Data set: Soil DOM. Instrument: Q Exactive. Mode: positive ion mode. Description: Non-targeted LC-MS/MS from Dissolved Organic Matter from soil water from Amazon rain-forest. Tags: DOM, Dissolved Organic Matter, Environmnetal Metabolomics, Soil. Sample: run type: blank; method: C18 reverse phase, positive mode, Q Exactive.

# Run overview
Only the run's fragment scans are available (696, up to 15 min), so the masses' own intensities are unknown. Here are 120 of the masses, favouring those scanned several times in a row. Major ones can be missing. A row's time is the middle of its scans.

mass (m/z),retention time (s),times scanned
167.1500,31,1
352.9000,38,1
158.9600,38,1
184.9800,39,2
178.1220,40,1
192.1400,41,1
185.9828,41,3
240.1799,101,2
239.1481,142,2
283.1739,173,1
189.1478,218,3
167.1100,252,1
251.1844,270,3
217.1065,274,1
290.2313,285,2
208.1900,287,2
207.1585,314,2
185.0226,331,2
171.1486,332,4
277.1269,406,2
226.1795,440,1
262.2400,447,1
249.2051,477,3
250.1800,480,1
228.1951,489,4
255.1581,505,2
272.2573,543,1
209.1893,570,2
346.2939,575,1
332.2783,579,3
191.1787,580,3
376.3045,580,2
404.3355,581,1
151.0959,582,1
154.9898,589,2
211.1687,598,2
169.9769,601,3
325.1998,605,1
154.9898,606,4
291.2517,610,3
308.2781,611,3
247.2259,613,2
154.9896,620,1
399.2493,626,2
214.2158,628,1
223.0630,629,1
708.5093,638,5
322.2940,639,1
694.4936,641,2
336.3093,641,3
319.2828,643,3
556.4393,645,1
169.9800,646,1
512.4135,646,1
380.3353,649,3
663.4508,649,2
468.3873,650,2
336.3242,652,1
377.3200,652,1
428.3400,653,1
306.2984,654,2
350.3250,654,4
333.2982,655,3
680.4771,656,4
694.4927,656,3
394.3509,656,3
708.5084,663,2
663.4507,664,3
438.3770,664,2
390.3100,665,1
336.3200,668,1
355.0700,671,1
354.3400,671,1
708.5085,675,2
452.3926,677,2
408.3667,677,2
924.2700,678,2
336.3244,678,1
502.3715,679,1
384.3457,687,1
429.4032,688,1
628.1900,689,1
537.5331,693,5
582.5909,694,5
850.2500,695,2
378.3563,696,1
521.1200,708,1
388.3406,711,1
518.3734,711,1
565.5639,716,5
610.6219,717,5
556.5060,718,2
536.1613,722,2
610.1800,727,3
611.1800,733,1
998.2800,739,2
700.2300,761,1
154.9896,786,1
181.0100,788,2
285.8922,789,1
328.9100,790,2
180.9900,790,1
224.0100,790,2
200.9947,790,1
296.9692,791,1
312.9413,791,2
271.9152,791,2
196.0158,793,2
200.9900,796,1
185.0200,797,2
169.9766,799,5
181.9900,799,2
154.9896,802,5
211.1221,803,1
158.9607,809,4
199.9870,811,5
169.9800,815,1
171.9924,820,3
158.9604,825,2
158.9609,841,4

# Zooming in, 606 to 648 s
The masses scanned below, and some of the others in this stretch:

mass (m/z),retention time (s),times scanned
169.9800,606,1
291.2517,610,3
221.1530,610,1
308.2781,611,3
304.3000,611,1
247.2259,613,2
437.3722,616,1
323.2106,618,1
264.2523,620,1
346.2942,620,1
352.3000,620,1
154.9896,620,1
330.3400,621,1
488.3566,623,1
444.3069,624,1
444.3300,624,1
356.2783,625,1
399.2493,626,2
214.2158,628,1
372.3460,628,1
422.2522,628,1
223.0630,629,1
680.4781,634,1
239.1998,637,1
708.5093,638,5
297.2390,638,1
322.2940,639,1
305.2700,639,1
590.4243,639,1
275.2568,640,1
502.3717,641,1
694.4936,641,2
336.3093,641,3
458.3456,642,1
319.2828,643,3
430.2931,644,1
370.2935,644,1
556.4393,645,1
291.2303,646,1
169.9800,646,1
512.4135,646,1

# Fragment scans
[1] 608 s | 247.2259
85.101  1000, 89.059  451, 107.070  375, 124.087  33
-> Tentatively 2-(2-decoxyethoxy)ethanol, CCCCCCCCCCOCCOCCO or a related isomer (C14H30O3, [M+H]+). (p = 0.61) Likely class: Organooxygen compounds.

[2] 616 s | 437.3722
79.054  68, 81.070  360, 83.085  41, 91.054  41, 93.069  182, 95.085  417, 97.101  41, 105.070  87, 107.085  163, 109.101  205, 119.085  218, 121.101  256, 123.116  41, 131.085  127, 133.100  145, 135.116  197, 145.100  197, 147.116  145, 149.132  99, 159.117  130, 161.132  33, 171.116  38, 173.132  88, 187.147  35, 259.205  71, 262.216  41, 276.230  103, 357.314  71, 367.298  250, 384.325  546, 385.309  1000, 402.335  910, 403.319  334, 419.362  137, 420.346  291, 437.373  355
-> Losses from the precursor: NH3 to 420.346, H2O to 419.362, H2O + NH3 to 402.335. Tentative composition C26H49N2O3+. A better scan would help confirm this. (p = 0.89)

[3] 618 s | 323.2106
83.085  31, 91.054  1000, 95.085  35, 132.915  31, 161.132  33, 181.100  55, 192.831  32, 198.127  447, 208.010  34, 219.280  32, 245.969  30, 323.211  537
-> Assigned product ions: 198.127 C14H16N+, 181.100 C14H13+, 91.054 C7H7+. Ion C21H27N2O+, likely [M+H]+ of C21H26N2O; structure open. (p = 0.98).
Possible structures for C21H26N2O [M+H]+ (probability):
  3-Cyclohexyl-1,1-dibenzylurea, O=C(NC1CCCCC1)N(Cc1ccccc1)Cc1ccccc1 (35%)
  not listed (65%)

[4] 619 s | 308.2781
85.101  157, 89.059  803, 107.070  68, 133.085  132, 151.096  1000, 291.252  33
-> Tentatively 2-[2-(2-decoxyethoxy)ethoxy]ethanol, CCCCCCCCCCOCCOCCOCCO or a related isomer (C16H34O4, [M+NH4]+). (p = 0.56)

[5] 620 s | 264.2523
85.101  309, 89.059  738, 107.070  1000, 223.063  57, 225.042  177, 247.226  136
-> Ion C14H34NO3+, likely [M+NH4]+ of C14H30O3; structure open. (p = 0.98). Likely class: Organooxygen compounds.
Possible structures for C14H30O3 [M+NH4]+ (probability):
  2-(2-decoxyethoxy)ethanol, CCCCCCCCCCOCCOCCO (30%)
  2-[2-(8-methylnonoxy)ethoxy]ethanol, CC(C)CCCCCCCOCCOCCO (7%)
  not listed (63%)

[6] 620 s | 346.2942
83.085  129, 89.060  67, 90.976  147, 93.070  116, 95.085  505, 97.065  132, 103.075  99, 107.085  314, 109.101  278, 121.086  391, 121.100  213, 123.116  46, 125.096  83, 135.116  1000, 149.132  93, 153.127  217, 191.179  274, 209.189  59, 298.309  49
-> Peaks explained: 135.116 C10H15+, 95.085 C7H11+. Ion C19H40NO4+, likely [M+NH4]+ of C19H36O4; structure open. (p = 0.71)

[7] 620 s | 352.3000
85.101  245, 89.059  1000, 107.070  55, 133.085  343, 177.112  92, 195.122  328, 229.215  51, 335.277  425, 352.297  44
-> No formula scored well. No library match.

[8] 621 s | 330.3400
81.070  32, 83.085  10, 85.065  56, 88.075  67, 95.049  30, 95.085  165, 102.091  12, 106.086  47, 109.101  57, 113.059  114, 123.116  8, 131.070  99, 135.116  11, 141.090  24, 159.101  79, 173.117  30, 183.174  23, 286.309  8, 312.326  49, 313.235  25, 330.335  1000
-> No formula scored well. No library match.

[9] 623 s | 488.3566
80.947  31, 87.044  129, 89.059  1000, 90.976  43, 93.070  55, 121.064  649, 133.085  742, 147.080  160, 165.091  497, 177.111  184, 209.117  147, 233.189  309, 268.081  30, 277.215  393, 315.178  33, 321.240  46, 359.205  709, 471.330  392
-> Losses from the precursor: NH3 to 471.330. Fragment formulas: 359.205 C18H31O7+, 165.091 C10H13O2+, 121.064 C8H9O+. Likely CC(C)(C)CC(C)(C)c1ccc(OCCOCCOCCOCCOCCOCCO)cc1 (C26H46O7, [M+NH4]+). (p = 0.77). Likely class: Benzene and substituted derivatives.
Possible structures for C26H46O7 [M+NH4]+ (probability):
  CC(C)(C)CC(C)(C)c1ccc(OCCOCCOCCOCCOCCOCCO)cc1 (77%)
  not listed (23%)

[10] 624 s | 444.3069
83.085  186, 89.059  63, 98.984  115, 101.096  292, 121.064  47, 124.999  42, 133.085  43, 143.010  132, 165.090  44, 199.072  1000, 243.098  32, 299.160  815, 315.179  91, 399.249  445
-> Losses from the precursor: C2H7N to 399.249. Ion C20H47NO7P+, likely [M+NH4]+ of C20H43O7P; structure open. (p = 0.84).
Possible structures for C20H43O7P [M+NH4]+ (probability):
  CCCCCCOCCOP(=O)(OCCOCCCC)OCCOCCCC (in silico) (10%)
  not listed (90%)

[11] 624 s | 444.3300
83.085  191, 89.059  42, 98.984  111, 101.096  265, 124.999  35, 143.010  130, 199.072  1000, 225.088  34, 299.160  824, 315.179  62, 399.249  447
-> Ion C24H46NO6+, likely [M+NH4]+ of C24H42O6; structure open. Some main peaks are unassigned, so the spectrum may be mixed.

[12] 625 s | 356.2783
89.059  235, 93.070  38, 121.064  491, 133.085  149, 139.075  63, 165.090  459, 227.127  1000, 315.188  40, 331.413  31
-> Ion formula C20H38NO4+; adduct and structure open. (p = 1.00) Likely class: Benzene and substituted derivatives.

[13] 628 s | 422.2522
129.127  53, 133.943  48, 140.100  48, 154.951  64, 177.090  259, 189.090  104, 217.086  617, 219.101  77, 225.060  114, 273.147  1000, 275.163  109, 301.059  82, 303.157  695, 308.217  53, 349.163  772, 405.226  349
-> Ion C23H36NO6+, likely [M+NH4]+ of C23H32O6; structure open. (p = 0.87)

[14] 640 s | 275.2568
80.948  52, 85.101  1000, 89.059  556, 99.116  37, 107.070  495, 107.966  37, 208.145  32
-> Peaks explained: 107.070 C4H11O3+, 85.101 C6H13+. Ion C16H35O3+, likely [M+H]+ of C16H34O3; structure open. (p = 0.99) Likely class: Organooxygen compounds.

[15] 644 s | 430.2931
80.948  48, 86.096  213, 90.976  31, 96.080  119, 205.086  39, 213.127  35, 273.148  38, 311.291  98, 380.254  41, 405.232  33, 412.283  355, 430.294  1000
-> Ion formula C26H40NO4+; adduct and structure open. (p = 1.00).
Possible structures for C26H39NO4 [M+H]+ (probability):
  COC12CCC3(CC1C(C)(O)C(C)(C)C)C(C)NCCC31c3c(C)ccc(O)c3OC21 (8%)
  CCC1(OC)C(C(C)(O)C(C)(C)C)CC2(C)C3Cc4ccc(O)c5c4C2(CCN3)C1O5 (3%)
  not listed (89%)

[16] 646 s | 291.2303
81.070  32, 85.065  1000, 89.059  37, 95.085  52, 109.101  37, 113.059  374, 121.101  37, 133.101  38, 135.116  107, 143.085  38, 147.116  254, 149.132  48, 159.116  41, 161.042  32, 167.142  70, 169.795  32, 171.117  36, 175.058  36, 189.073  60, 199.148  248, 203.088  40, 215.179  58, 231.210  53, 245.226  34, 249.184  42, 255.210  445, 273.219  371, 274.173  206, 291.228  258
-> Ion formula C19H31O2+; adduct and structure open. (p = 1.00)

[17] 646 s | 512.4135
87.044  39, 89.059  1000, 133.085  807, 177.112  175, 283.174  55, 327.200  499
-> Ion C26H58NO8+, likely [M+NH4]+ of C26H54O8; structure open. (p = 0.96)

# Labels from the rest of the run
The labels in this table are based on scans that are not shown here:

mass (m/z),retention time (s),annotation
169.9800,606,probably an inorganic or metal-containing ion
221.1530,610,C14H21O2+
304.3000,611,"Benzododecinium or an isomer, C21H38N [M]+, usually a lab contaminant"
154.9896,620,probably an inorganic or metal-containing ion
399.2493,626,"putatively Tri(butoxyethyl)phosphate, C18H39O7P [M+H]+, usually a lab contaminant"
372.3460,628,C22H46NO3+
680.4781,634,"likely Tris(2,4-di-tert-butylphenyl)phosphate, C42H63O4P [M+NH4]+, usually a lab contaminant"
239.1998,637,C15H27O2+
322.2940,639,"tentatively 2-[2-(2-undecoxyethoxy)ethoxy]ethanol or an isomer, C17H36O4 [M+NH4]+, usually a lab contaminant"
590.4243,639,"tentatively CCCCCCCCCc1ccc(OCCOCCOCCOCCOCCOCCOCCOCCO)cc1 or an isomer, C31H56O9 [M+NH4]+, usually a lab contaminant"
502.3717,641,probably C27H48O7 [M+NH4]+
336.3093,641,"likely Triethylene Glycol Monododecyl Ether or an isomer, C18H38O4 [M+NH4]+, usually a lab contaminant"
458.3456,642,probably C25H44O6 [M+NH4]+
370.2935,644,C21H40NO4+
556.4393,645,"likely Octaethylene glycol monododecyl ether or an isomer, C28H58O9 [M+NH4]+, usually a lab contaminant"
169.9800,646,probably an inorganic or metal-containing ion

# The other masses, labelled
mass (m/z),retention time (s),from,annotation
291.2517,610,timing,"probably [M+H]+ of the molecule that gives 308.2781 (tentatively 2-[2-(2-decoxyethoxy)ethoxy]ethanol or an isomer), usually a lab contaminant"
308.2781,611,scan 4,"tentatively 2-[2-(2-decoxyethoxy)ethoxy]ethanol or an isomer, C16H34O4 [M+NH4]+, usually a lab contaminant"
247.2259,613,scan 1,"tentatively 2-(2-decoxyethoxy)ethanol or an isomer, C14H30O3 [M+H]+, usually a lab contaminant"
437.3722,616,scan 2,tentatively C26H49N2O3+
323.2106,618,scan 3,probably C21H26N2O [M+H]+
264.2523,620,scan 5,probably C14H30O3 [M+NH4]+
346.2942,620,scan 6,probably C19H36O4 [M+NH4]+
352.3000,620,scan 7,not assigned
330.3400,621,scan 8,not assigned
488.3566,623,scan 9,"likely CC(C)(C)CC(C)(C)c1ccc(OCCOCCOCCOCCOCCOCCO)cc1, C26H46O7 [M+NH4]+, usually a lab contaminant"
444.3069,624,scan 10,probably C20H43O7P [M+NH4]+
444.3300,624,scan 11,probably C24H42O6 [M+NH4]+ (the spectrum may be mixed)
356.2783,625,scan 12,C20H38NO4+
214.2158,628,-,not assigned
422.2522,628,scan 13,probably C23H32O6 [M+NH4]+
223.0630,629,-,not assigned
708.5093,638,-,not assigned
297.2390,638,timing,probably [M+Na]+ of the molecule that gives 275.2568 (C16H34O3)
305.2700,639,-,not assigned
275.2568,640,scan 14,probably C16H34O3 [M+H]+
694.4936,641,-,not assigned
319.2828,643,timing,"probably [M+H]+ of the molecule that gives 336.3093 (likely Triethylene Glycol Monododecyl Ether or an isomer), usually a lab contaminant"
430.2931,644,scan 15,C26H40NO4+
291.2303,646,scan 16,C19H31O2+
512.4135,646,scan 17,"probably C26H54O8 [M+NH4]+, in a PEG-type series, so probably a contaminant"

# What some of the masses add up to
- At 611 s, 2 masses probably come from one molecule, tentatively 2-[2-(2-decoxyethoxy)ethoxy]ethanol or an isomer (C16H34O4), usually a lab contaminant: 308.2781 [M+NH4]+ and 291.2517 [M+H]+.
- At 640 s, 2 masses probably come from one molecule, C16H34O3: 275.2568 [M+H]+ and 297.2390 [M+Na]+.
- At 641 s, 2 masses probably come from one molecule, likely Triethylene Glycol Monododecyl Ether or an isomer (C18H38O4), usually a lab contaminant: 336.3093 [M+NH4]+ and 319.2828 [M+H]+.